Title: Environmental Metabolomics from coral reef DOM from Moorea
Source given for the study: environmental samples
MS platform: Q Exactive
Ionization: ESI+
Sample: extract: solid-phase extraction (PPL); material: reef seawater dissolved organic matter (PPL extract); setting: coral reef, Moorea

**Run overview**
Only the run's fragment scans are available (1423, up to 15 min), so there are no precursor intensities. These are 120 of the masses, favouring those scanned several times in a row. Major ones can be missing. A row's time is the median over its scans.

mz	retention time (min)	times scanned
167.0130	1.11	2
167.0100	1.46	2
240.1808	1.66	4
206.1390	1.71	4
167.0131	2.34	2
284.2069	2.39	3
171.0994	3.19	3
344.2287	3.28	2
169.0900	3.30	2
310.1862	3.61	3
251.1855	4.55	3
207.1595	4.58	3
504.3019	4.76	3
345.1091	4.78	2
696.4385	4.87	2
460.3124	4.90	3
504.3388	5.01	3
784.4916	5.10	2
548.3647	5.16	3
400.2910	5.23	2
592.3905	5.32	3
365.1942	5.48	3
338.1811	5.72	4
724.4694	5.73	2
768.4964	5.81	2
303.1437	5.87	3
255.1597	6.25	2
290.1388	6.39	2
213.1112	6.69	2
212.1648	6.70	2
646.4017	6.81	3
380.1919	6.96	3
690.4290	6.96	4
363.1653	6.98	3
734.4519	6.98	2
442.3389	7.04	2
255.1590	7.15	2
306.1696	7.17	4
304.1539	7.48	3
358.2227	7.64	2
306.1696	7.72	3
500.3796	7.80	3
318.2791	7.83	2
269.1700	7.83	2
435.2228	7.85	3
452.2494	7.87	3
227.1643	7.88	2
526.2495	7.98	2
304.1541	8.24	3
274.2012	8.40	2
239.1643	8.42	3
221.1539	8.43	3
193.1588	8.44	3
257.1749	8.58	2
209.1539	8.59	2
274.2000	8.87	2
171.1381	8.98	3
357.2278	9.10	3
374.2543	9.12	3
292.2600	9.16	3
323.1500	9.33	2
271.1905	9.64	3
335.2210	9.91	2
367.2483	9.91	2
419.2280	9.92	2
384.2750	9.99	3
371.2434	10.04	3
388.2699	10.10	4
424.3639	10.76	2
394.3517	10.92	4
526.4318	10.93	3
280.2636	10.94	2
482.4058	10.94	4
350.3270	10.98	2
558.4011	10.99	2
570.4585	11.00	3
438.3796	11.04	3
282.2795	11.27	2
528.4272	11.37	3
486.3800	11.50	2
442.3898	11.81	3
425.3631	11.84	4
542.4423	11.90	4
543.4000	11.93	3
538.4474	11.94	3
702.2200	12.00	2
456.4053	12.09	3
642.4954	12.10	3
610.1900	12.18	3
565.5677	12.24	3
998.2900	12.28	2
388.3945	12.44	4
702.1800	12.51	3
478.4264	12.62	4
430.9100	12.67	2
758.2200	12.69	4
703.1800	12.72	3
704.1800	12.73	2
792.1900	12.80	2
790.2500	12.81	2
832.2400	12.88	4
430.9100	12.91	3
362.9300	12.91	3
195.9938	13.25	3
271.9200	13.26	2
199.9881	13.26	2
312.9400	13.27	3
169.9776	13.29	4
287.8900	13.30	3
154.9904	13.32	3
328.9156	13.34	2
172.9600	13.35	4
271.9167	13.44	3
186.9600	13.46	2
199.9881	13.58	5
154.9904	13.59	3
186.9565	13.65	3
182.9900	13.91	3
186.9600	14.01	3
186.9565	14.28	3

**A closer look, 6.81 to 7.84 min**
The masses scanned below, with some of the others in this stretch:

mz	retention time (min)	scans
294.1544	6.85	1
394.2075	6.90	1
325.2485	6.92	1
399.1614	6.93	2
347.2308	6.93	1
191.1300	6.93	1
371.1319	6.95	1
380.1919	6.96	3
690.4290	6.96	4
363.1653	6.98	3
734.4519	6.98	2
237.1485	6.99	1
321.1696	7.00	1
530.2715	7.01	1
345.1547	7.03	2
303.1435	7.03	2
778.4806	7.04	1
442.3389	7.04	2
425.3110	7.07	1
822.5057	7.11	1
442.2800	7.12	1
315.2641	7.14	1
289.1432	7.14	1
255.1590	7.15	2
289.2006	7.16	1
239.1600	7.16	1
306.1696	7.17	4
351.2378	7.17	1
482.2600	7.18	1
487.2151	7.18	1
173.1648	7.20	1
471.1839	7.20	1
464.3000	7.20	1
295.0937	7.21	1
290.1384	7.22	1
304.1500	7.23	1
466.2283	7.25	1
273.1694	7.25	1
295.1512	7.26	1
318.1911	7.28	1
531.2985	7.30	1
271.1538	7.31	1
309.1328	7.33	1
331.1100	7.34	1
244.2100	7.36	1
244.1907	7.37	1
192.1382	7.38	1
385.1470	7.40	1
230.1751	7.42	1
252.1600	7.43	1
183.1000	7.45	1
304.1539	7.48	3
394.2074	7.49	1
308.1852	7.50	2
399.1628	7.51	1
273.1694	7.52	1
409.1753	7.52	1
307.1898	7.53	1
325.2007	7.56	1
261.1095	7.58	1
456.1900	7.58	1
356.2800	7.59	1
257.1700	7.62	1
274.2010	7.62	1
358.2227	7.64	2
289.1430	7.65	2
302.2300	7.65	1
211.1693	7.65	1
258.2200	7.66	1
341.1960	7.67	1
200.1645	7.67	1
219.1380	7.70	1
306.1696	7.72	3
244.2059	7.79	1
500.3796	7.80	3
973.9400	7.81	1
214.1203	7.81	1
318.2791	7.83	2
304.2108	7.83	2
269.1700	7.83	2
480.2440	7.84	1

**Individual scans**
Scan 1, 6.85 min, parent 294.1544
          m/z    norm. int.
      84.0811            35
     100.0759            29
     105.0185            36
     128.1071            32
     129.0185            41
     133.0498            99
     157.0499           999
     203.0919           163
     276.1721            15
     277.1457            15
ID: Likely Triethyl citrate, CCOC(=O)CC(O)(CC(=O)OCC)C(=O)OCC (C12H20O7, [M+NH4]+). Likely class: Carboxylic acids and derivatives.
Chance of each structure for C12H20O7 [M+NH4]+:
  Triethyl citrate, CCOC(=O)CC(O)(CC(=O)OCC)C(=O)OCC 0.88
  none of these 0.12
Peak formulas, by exact mass:
  m/z 203.0919 C9H15O5+ (loss of C3H9NO2)
  m/z 157.0499 C7H9O4+
  m/z 133.0498 C5H9O4+ (loss of C7H15NO3)
  m/z 129.0185 C5H5O4+

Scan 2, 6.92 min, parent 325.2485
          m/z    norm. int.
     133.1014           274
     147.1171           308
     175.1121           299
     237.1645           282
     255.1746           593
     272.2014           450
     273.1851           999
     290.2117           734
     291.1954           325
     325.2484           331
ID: Ion C18H33N2O3+, likely [M+H]+ of C18H32N2O3; structure open. This scan alone may not settle the call.
Peak formulas, by exact mass:
  m/z 325.2484 precursor
  m/z 290.2117 C18H28NO2+ (loss of H2O + NH3)
  m/z 272.2014 C18H26NO+ (loss of 2 H2O + NH3)
  m/z 175.1121 C12H15O+
  m/z 147.1171 C11H15+ (loss of C7H18N2O3)
  m/z 133.1014 C10H13+ (loss of C8H20N2O3)

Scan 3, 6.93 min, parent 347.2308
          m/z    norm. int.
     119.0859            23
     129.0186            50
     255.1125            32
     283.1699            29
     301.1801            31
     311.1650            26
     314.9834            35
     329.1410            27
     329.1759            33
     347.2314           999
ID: Comes out with scan 2, and the two masses fit one molecule, C18H32N2O3, as [M+H]+ there and [M+Na]+ here. The ion is then C18H32N2NaO3+.

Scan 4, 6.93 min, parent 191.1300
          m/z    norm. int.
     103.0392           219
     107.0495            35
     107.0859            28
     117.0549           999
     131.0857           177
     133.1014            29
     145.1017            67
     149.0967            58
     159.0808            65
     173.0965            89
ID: By mass alone: 149.0967 C10H13O+, 145.1017 C11H13+, 131.0857 C10H11+, 117.0549 C5H9O3+, 103.0392 C4H7O3+.

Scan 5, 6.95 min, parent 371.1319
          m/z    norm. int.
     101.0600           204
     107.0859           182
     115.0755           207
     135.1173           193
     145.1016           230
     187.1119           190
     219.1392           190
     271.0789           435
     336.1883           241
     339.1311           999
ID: By mass alone: 145.1016 C11H13+, 135.1173 C10H15+, 115.0755 C6H11O2+, 107.0859 C8H11+, 101.0600 C5H9O2+.

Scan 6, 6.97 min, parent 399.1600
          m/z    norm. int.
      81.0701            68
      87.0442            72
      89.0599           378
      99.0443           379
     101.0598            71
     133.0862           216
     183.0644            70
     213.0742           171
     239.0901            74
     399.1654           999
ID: By mass alone: 133.0862 C6H13O3+, 101.0598 C5H9O2+, 99.0443 C5H7O2+, 89.0599 C4H9O2+, 87.0442 C4H7O2+, 81.0701 C6H9+. Often a marker: 133.0862 (polyethylene glycol unit), 89.0599 (polyethylene glycol unit); isomers are possible.

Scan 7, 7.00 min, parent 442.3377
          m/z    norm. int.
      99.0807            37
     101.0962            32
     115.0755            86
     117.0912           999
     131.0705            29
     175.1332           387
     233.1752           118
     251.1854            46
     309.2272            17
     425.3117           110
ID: Likely PPG (7), CC(O)COC(C)COC(C)COC(C)COC(C)COC(C)COC(C)CO (C21H44O8, [M+NH4]+). Likely class: Organooxygen compounds.
Chance of each structure for C21H44O8 [M+NH4]+:
  PPG (7), CC(O)COC(C)COC(C)COC(C)COC(C)COC(C)COC(C)CO 0.76
  CC(O)COCC(C)OCC(C)OCC(C)OCC(C)OCC(C)OCC(C)O 0.04
  none of these 0.20
Peak formulas, by exact mass:
  m/z 425.3117 C21H45O8+ (loss of NH3)
  m/z 251.1854 C12H27O5+ (loss of C9H21NO3)
  m/z 233.1752 C12H25O4+
  m/z 175.1332 C9H19O3+
  m/z 117.0912 C6H13O2+
  m/z 115.0755 C6H11O2+

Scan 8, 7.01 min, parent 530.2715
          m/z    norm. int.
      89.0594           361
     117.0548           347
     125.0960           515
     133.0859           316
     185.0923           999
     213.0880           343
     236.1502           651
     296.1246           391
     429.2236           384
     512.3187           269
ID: By mass alone: 133.0859 C6H13O3+, 125.0960 C8H13O+, 117.0548 C5H9O3+, 89.0594 C4H9O2+. Often a marker: 133.0859 (polyethylene glycol unit), 89.0594 (polyethylene glycol unit); isomers are possible. Formula candidates: C24H40N3O10+ 0.28.

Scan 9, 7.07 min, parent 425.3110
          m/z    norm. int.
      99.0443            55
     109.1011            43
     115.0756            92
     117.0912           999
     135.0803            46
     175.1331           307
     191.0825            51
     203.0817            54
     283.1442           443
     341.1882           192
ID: Comes out with scan 7, and together they fit one molecule, C21H44O8, as [M+NH4]+ there and [M+H]+ here. Likely PPG (7), CC(O)COC(C)COC(C)COC(C)COC(C)COC(C)COC(C)CO or a close isomer (C21H44O8, [M+H]+). Likely class: Organooxygen compounds.
Chance of each structure for C21H44O8 [M+H]+:
  PPG (7), CC(O)COC(C)COC(C)COC(C)COC(C)COC(C)COC(C)CO 0.36
  none of these 0.64
Peak formulas, by exact mass:
  m/z 175.1331 C9H19O3+
  m/z 135.0803 C9H11O+
  m/z 117.0912 C6H13O2+
  m/z 115.0756 C6H11O2+
  m/z 109.1011 C8H13+
  m/z 99.0443 C5H7O2+

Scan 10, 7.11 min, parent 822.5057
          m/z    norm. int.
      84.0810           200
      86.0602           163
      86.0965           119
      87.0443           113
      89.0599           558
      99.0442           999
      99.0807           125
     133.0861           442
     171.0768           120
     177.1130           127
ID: Tentative composition C37H76NO18+.
Peak formulas, by exact mass:
  m/z 177.1130 C8H17O4+
  m/z 133.0861 C6H13O3+
  m/z 99.0807 C6H11O+
  m/z 99.0442 C5H7O2+
  m/z 89.0599 C4H9O2+
  m/z 87.0443 C4H7O2+

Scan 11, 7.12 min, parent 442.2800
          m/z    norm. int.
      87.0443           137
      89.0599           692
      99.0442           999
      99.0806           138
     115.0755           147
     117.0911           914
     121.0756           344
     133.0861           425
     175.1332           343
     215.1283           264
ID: Formula candidates: C23H40NO7+ 0.62. Assuming C23H40NO7+: peaks explained: 215.1283 C11H19O4+, 175.1332 C9H19O3+, 133.0861 C6H13O3+, 117.0911 C6H13O2+, 115.0755 C6H11O2+, 99.0806 C6H11O+, 99.0442 C5H7O2+, 89.0599 C4H9O2+, 87.0443 C4H7O2+.

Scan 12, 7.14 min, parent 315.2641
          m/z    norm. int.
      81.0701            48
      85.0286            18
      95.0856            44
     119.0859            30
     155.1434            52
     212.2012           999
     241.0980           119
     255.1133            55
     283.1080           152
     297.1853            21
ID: Ion C17H35N2O3+, likely [M+H]+ of C17H34N2O3; structure open.
Peak formulas, by exact mass:
  m/z 212.2012 C13H26NO+ (loss of C4H9NO2)
  m/z 155.1434 C10H19O+ (loss of C7H16N2O2)
  m/z 95.0856 C7H11+
  m/z 81.0701 C6H9+

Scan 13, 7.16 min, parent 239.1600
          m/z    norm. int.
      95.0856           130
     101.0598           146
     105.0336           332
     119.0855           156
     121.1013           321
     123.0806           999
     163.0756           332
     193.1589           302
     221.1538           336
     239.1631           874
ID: By mass alone: 101.0598 C5H9O2+.

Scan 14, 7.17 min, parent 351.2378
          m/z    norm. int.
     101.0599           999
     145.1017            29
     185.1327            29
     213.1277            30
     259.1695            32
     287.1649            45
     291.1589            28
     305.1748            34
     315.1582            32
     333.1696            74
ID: Tentative composition C17H35O7+. This ion alone may not settle the call.
Peak formulas, by exact mass:
  m/z 101.0599 C5H9O2+

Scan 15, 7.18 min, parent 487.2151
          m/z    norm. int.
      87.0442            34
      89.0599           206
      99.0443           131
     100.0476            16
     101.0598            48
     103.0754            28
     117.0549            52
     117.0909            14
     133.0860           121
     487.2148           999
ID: Ion C21H36NaO11+, likely [M+Na]+ of C21H36O11; structure open. This ion alone may not settle the call.
Peak formulas, by exact mass:
  m/z 487.2148 precursor
  m/z 133.0860 C6H13O3+
  m/z 117.0909 C6H13O2+
  m/z 117.0549 C5H9O3+
  m/z 103.0754 C5H11O2+
  m/z 101.0598 C5H9O2+
  m/z 99.0443 C5H7O2+
  m/z 89.0599 C4H9O2+
  m/z 87.0442 C4H7O2+

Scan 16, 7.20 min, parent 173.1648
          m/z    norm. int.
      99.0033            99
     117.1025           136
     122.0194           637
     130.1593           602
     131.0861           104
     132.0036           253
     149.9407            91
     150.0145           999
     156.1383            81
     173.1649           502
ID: Ion formula C9H21N2O+; adduct and structure open. Some main peaks are unassigned, so the spectrum may be mixed.

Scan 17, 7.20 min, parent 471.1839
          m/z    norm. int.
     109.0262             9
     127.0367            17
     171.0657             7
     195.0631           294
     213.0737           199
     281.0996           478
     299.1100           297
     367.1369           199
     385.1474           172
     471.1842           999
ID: Likely CC(O)CC(=O)OC(C)CC(=O)OC(C)CC(=O)OC(C)CC(=O)OC(C)CC(=O)O (C20H32O11, [M+Na]+). Likely class: Carboxylic acids and derivatives.
Chance of each structure for C20H32O11 [M+Na]+:
  CC(O)CC(=O)OC(C)CC(=O)OC(C)CC(=O)OC(C)CC(=O)OC(C)CC(=O)O 0.78
  none of these 0.22
Peak formulas, by exact mass:
  m/z 471.1842 precursor
  m/z 385.1474 C16H26NaO9+ (loss of C4H6O2)
  m/z 367.1369 C16H24NaO8+ (loss of C4H8O3)
  m/z 299.1100 C12H20NaO7+ (loss of C8H12O4)
  m/z 281.0996 C12H18NaO6+ (loss of C8H14O5)
  m/z 213.0737 C8H14NaO5+
  m/z 195.0631 C8H12NaO4+

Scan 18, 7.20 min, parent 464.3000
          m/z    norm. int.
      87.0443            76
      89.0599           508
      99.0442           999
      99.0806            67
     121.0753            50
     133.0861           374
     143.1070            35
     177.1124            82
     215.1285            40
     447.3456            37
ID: By mass alone: 133.0861 C6H13O3+, 99.0806 C6H11O+, 99.0442 C5H7O2+, 89.0599 C4H9O2+, 87.0443 C4H7O2+. Often a marker: 133.0861 (polyethylene glycol unit), 89.0599 (polyethylene glycol unit); isomers are possible. Formula candidates: C26H42NO6+ 0.28.

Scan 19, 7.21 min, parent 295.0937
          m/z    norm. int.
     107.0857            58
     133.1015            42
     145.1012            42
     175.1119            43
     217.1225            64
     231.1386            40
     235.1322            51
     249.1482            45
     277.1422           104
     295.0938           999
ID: Tentative composition C16H16NaO4+. This ion alone may not settle the call.
Peak formulas, by exact mass:
  m/z 295.0938 precursor
  m/z 175.1119 C12H15O+ (loss of C4HNaO3)
  m/z 145.1012 C11H13+ (loss of C5H3NaO4)
  m/z 133.1015 C10H13+ (loss of C6H3NaO4)
  m/z 107.0857 C8H11+ (loss of C8H5NaO4)

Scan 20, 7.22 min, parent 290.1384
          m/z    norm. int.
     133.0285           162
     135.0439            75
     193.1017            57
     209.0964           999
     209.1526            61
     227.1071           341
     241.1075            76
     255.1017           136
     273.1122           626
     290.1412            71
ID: Ion C16H20NO4+, likely [M+NH4]+ of C16H16O4; structure open.
Peak formulas, by exact mass:
  m/z 290.1412 precursor
  m/z 273.1122 C16H17O4+ (loss of NH3)
  m/z 255.1017 C16H15O3+ (loss of H2O + NH3)
  m/z 227.1071 C15H15O2+ (loss of CH5NO2)
  m/z 209.0964 C15H13O+
  m/z 193.1017 C15H13+
  m/z 135.0439 C8H7O2+ (loss of C8H13NO2)
  m/z 133.0285 C8H5O2+ (loss of C8H15NO2)

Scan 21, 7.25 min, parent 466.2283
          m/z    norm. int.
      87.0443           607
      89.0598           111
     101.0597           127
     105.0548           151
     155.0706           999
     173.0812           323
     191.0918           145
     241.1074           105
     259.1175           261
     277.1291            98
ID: Comes out with scan 17, and together they fit one molecule, C20H32O11, as [M+Na]+ there and [M+NH4]+ here. Likely CC(O)CC(=O)OC(C)CC(=O)OC(C)CC(=O)OC(C)CC(=O)OC(C)CC(=O)O (C20H32O11, [M+NH4]+). Likely class: Carboxylic acids and derivatives.
Chance of each structure for C20H32O11 [M+NH4]+:
  CC(O)CC(=O)OC(C)CC(=O)OC(C)CC(=O)OC(C)CC(=O)OC(C)CC(=O)O 0.71
  none of these 0.29
Peak formulas, by exact mass:
  m/z 277.1291 C12H21O7+ (loss of C8H15NO4)
  m/z 259.1175 C12H19O6+
  m/z 241.1074 C12H17O5+
  m/z 191.0918 C8H15O5+
  m/z 173.0812 C8H13O4+
  m/z 155.0706 C8H11O3+
  m/z 105.0548 C4H9O3+
  m/z 101.0597 C5H9O2+
  m/z 89.0598 C4H9O2+
  m/z 87.0443 C4H7O2+

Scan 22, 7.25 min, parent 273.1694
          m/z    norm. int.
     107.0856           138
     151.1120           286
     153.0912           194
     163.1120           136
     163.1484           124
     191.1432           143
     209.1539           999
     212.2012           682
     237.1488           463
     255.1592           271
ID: Ion C14H25O5+, likely [M+H]+ of C14H24O5; structure open.
Peak formulas, by exact mass:
  m/z 255.1592 C14H23O4+ (loss of H2O)
  m/z 237.1488 C14H21O3+ (loss of 2 H2O)
  m/z 209.1539 C13H21O2+ (loss of CH2O2 + H2O)
  m/z 191.1432 C13H19O+
  m/z 163.1484 C12H19+ (loss of C2H6O5)
  m/z 163.1120 C11H15O+
  m/z 153.0912 C9H13O2+ (loss of C5H12O3)
  m/z 151.1120 C10H15O+ (loss of C4H10O4)
  m/z 107.0856 C8H11+ (loss of C6H14O5)

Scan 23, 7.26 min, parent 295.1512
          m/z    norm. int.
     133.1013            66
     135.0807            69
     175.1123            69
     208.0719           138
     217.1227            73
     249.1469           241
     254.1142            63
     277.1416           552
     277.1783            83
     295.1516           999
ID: Comes out with scan 22, and together they fit one molecule, C14H24O5, as [M+H]+ there and [M+Na]+ here. That would make the ion C14H24NaO5+.
Peak formulas, by exact mass:
  m/z 295.1516 precursor
  m/z 277.1416 C14H22NaO4+ (loss of H2O)
  m/z 249.1469 C13H22NaO3+ (loss of CH2O2)
  m/z 217.1227 C14H17O2+
  m/z 175.1123 C12H15O+
  m/z 135.0807 C9H11O+
  m/z 133.1013 C10H13+

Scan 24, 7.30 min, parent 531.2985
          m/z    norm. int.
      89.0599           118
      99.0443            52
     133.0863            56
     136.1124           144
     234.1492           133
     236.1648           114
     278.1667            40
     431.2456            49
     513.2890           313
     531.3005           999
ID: Neutral losses: H2O to 513.2890. By mass alone: 136.1124 C9H14N+, 133.0863 C6H13O3+, 99.0443 C5H7O2+, 89.0599 C4H9O2+. Often a marker: 133.0863 (polyethylene glycol unit), 89.0599 (polyethylene glycol unit); isomers are possible.

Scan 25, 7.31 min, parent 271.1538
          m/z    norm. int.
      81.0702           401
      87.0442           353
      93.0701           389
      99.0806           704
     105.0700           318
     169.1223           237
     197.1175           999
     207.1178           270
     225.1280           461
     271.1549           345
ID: Tentative composition C14H23O5+.
Peak formulas, by exact mass:
  m/z 271.1549 precursor
  m/z 197.1175 C11H17O3+ (loss of C3H6O2)
  m/z 169.1223 C10H17O2+ (loss of C4H6O3)
  m/z 105.0700 C8H9+ (loss of C6H14O5)
  m/z 99.0806 C6H11O+ (loss of C8H12O4)
  m/z 93.0701 C7H9+ (loss of C7H14O5)
  m/z 87.0442 C4H7O2+ (loss of C10H16O3)
  m/z 81.0702 C6H9+ (loss of C8H14O5)

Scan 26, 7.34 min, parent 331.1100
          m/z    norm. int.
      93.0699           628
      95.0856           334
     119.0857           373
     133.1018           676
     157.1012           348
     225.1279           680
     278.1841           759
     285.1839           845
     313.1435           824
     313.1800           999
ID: By mass alone: 157.1012 C12H13+, 133.1018 C10H13+, 119.0857 C9H11+, 95.0856 C7H11+, 93.0699 C7H9+.

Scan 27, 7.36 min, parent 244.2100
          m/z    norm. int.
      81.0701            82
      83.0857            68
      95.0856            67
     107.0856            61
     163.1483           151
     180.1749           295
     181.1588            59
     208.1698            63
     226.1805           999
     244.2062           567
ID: By mass alone: 83.0857 C6H11+.

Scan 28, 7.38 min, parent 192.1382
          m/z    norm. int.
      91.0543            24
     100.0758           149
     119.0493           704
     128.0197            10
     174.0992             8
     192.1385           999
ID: [M+H]+ of C12H17NO; best candidate, uncertain: DEET, CCN(CC)C(=O)c1cccc(C)c1. Likely class: Benzene and substituted derivatives.
Chance of each structure for C12H17NO [M+H]+:
  DEET, CCN(CC)C(=O)c1cccc(C)c1 0.52
  none of these 0.48
Peak formulas, by exact mass:
  m/z 192.1385 precursor
  m/z 119.0493 C8H7O+ (loss of C4H11N)
  m/z 100.0758 C5H10NO+ (loss of C7H8)

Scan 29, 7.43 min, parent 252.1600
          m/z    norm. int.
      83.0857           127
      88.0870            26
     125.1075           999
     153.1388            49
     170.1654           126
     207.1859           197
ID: By mass alone: 170.1654 C9H20N3+, 83.0857 C6H11+.

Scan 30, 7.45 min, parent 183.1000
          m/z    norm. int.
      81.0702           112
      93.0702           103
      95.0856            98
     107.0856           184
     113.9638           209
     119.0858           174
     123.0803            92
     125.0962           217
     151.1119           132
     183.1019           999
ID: Ion C10H15O3+, likely [M+H]+ of C10H14O3; structure open.
Peak formulas, by exact mass:
  m/z 183.1019 precursor
  m/z 125.0962 C8H13O+ (loss of C2H2O2)
  m/z 123.0803 C8H11O+ (loss of C2H4O2)
  m/z 119.0858 C9H11+ (loss of CH2O2 + H2O)
  m/z 107.0856 C8H11+ (loss of C2H4O3)
  m/z 95.0856 C7H11+ (loss of C3H4O3)
  m/z 93.0702 C7H9+ (loss of C3H6O3)
  m/z 81.0702 C6H9+ (loss of C4H6O3)

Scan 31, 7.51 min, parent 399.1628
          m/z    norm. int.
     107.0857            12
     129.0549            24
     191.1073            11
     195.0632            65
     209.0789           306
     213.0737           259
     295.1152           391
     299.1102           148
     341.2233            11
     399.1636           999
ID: Tentative composition C17H28NaO9+.
Peak formulas, by exact mass:
  m/z 399.1636 precursor
  m/z 299.1102 C12H20NaO7+ (loss of C5H8O2)
  m/z 295.1152 C13H20NaO6+ (loss of C4H8O3)
  m/z 213.0737 C8H14NaO5+ (loss of C9H14O4)
  m/z 209.0789 C9H14NaO4+ (loss of C8H14O5)
  m/z 195.0632 C8H12NaO4+
  m/z 129.0549 C6H9O3+

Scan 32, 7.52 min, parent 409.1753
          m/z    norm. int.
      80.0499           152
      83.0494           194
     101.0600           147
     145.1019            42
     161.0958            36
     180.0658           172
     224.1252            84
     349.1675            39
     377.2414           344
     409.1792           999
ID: By mass alone: 145.1019 C11H13+, 101.0600 C5H9O2+, 83.0494 C5H7O+, 80.0499 C5H6N+.

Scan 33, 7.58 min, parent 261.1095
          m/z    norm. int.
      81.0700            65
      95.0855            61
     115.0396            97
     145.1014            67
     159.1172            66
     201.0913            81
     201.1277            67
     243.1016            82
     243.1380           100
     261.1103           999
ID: Ion C13H18NaO4+, likely [M+Na]+ of C13H18O4; structure open. This scan alone may not settle the call.
Peak formulas, by exact mass:
  m/z 261.1103 precursor
  m/z 201.0913 C13H13O2+
  m/z 159.1172 C12H15+ (loss of CH3NaO4)
  m/z 145.1014 C11H13+ (loss of C2H5NaO4)
  m/z 115.0396 C5H7O3+ (loss of C8H11NaO)
  m/z 95.0855 C7H11+ (loss of C6H7NaO4)
  m/z 81.0700 C6H9+ (loss of C7H9NaO4)

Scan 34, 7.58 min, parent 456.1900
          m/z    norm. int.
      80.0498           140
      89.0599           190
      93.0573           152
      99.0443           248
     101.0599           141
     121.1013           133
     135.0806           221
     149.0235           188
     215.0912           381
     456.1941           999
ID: By mass alone: 135.0806 C9H11O+, 121.1013 C9H13+, 101.0599 C5H9O2+, 99.0443 C5H7O2+, 89.0599 C4H9O2+, 80.0498 C5H6N+. Often a marker: 89.0599 (polyethylene glycol unit); isomers are possible. Formula candidates: C20H31N3O7P+ 0.21.

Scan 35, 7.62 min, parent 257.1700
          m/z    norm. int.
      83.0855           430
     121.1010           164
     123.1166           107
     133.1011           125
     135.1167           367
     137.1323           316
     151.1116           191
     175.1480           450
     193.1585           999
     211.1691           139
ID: By mass alone: 135.1167 C10H15+, 123.1166 C9H15+, 121.1010 C9H13+, 83.0855 C6H11+.

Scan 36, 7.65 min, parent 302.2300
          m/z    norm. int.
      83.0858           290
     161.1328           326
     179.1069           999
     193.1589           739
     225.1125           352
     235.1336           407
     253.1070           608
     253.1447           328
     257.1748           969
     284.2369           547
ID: By mass alone: 83.0858 C6H11+.

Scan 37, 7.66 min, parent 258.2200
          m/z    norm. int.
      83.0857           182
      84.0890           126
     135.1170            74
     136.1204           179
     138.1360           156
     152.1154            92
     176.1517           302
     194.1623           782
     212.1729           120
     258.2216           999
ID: By mass alone: 135.1170 C10H15+, 83.0857 C6H11+.

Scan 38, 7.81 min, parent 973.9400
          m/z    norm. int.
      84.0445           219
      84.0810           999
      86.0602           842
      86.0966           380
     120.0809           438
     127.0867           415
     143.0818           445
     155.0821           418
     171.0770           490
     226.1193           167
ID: By mass alone: 171.0770 C7H11N2O3+, 155.0821 C7H11N2O2+, 143.0818 C6H11N2O2+, 127.0867 C6H11N2O+, 120.0809 C8H10N+, 86.0966 C5H12N+, 86.0602 C4H8NO+, 84.0810 C5H10N+, 84.0445 C4H6NO+. Often a marker: 120.0809 (phenylalanine immonium), 86.0966 (leucine or isoleucine immonium), 84.0810 (lysine or pipecolate immonium); isomers are possible.

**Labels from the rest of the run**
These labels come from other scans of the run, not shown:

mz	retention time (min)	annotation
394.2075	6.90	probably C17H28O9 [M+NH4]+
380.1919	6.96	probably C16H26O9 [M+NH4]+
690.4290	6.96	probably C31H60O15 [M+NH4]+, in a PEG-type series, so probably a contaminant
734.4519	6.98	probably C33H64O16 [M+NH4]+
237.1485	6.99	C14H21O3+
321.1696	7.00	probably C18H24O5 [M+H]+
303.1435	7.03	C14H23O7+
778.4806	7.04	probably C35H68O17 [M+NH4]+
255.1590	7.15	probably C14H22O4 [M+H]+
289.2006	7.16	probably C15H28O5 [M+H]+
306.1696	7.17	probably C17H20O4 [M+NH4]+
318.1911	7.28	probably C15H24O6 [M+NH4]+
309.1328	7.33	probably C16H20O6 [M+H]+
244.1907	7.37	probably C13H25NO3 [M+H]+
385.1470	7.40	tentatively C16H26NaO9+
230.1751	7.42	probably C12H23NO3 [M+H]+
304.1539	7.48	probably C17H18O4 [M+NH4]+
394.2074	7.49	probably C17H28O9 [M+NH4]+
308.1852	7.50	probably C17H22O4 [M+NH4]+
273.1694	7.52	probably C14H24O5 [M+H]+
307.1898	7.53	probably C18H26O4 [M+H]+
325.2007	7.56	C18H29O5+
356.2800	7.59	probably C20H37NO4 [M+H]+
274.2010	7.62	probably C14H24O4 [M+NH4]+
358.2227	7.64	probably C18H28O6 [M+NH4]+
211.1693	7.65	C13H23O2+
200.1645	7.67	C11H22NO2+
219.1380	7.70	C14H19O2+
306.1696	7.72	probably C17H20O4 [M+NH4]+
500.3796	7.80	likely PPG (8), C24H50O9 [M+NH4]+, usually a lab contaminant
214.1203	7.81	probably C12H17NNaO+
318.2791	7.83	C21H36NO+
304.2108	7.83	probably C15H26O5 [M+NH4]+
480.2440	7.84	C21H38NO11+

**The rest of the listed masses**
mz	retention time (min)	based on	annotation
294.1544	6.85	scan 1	likely Triethyl citrate, C12H20O7 [M+NH4]+, usually a lab contaminant
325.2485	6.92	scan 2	probably C18H32N2O3 [M+H]+
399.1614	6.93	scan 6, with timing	probably [M+Na]+ of the molecule that gives 394.2075 (C17H28O9)
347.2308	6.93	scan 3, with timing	probably [M+Na]+ of the molecule that gives 325.2485 (C18H32N2O3)
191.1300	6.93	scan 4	not assigned
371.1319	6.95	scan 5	not assigned
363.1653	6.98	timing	probably [M+H]+ of the molecule that gives 380.1919 (C16H26O9)
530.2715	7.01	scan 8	not assigned
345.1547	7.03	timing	probably [M+H-H2O]+ of the molecule that gives 380.1919 (C16H26O9)
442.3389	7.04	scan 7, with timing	probably [M+NH4]+ of the molecule that gives 425.3110 (likely PPG (7) or an isomer), usually a lab contaminant
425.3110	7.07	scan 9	likely PPG (7) or an isomer, C21H44O8 [M+H]+, usually a lab contaminant
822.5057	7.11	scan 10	tentatively C37H76NO18+
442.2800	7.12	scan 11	not assigned
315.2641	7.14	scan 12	probably C17H34N2O3 [M+H]+
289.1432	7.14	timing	probably [M+H]+ of the molecule that gives 306.1696 (C17H20O4)
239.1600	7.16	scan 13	not assigned
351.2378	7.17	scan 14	tentatively C17H35O7+
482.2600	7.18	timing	probably [M+NH4]+ of the molecule that gives 487.2151 (C21H36O11)
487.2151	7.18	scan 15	probably C21H36O11 [M+Na]+
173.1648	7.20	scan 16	probably C9H21N2O+ (the spectrum may be mixed)
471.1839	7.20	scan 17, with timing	probably [M+Na]+ of the molecule that gives 466.2283 (C20H32O11)
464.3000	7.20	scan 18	not assigned
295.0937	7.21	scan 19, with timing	probably [M+Na]+ of the molecule that gives 290.1384 (C16H16O4)
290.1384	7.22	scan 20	probably C16H16O4 [M+NH4]+
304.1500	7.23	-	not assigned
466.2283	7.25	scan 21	likely CC(O)CC(=O)OC(C)CC(=O)OC(C)CC(=O)OC(C)CC(=O)OC(C)CC(=O)O, C20H32O11 [M+NH4]+
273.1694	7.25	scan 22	probably C14H24O5 [M+H]+
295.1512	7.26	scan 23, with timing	probably [M+Na]+ of the molecule that gives 273.1694 (C14H24O5)
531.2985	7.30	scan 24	not assigned
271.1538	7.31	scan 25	tentatively C14H23O5+
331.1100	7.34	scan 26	not assigned
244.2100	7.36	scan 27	not assigned
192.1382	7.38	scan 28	tentatively DEET, C12H17NO [M+H]+
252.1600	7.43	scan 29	not assigned
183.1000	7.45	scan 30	probably C10H14O3 [M+H]+
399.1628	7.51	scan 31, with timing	probably [M+Na]+ of the molecule that gives 394.2074 (C17H28O9)
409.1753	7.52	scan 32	not assigned
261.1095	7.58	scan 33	probably C13H18O4 [M+Na]+
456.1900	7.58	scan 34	not assigned
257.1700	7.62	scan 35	not assigned
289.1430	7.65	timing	probably [M+H]+ of the molecule that gives 306.1696 (C17H20O4)
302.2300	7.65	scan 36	not assigned
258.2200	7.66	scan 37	not assigned
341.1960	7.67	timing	probably [M+H]+ of the molecule that gives 358.2227 (C18H28O6)
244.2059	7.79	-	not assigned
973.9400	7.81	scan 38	not assigned
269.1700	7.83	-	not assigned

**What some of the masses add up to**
- At 6.90 min, 2 masses probably come from one molecule, C17H28O9: 394.2075 [M+NH4]+ and 399.1614 [M+Na]+.
- At 6.92 min, 2 masses probably come from one molecule, C18H32N2O3: 325.2485 [M+H]+ and 347.2308 [M+Na]+.
- At 6.96 min, 3 masses probably come from one molecule, C16H26O9: 380.1919 [M+NH4]+, 363.1653 [M+H]+ and 345.1547 [M+H-H2O]+.
- At 7.07 min, 2 masses probably come from one molecule, likely PPG (7) or an isomer (C21H44O8), usually a lab contaminant: 425.3110 [M+H]+ and 442.3389 [M+NH4]+.
- At 7.17 min, 2 masses probably come from one molecule, C17H20O4: 306.1696 [M+NH4]+ and 289.1432 [M+H]+.
- At 7.18 min, 2 masses probably come from one molecule, C21H36O11: 487.2151 [M+Na]+ and 482.2600 [M+NH4]+.
- At 7.22 min, 2 masses probably come from one molecule, C16H16O4: 290.1384 [M+NH4]+ and 295.0937 [M+Na]+.
- At 7.25 min, 2 masses probably come from one molecule, likely CC(O)CC(=O)OC(C)CC(=O)OC(C)CC(=O)OC(C)CC(=O)OC(C)CC(=O)O (C20H32O11): 466.2283 [M+NH4]+ and 471.1839 [M+Na]+.
- At 7.25 min, 2 masses probably come from one molecule, C14H24O5: 273.1694 [M+H]+ and 295.1512 [M+Na]+.
- At 7.49 min, 2 masses probably come from one molecule, C17H28O9: 394.2074 [M+NH4]+ and 399.1628 [M+Na]+.
- At 7.64 min, 2 masses probably come from one molecule, C18H28O6: 358.2227 [M+NH4]+ and 341.1960 [M+H]+.
- At 7.72 min, 2 masses probably come from one molecule, C17H20O4: 306.1696 [M+NH4]+ and 289.1430 [M+H]+.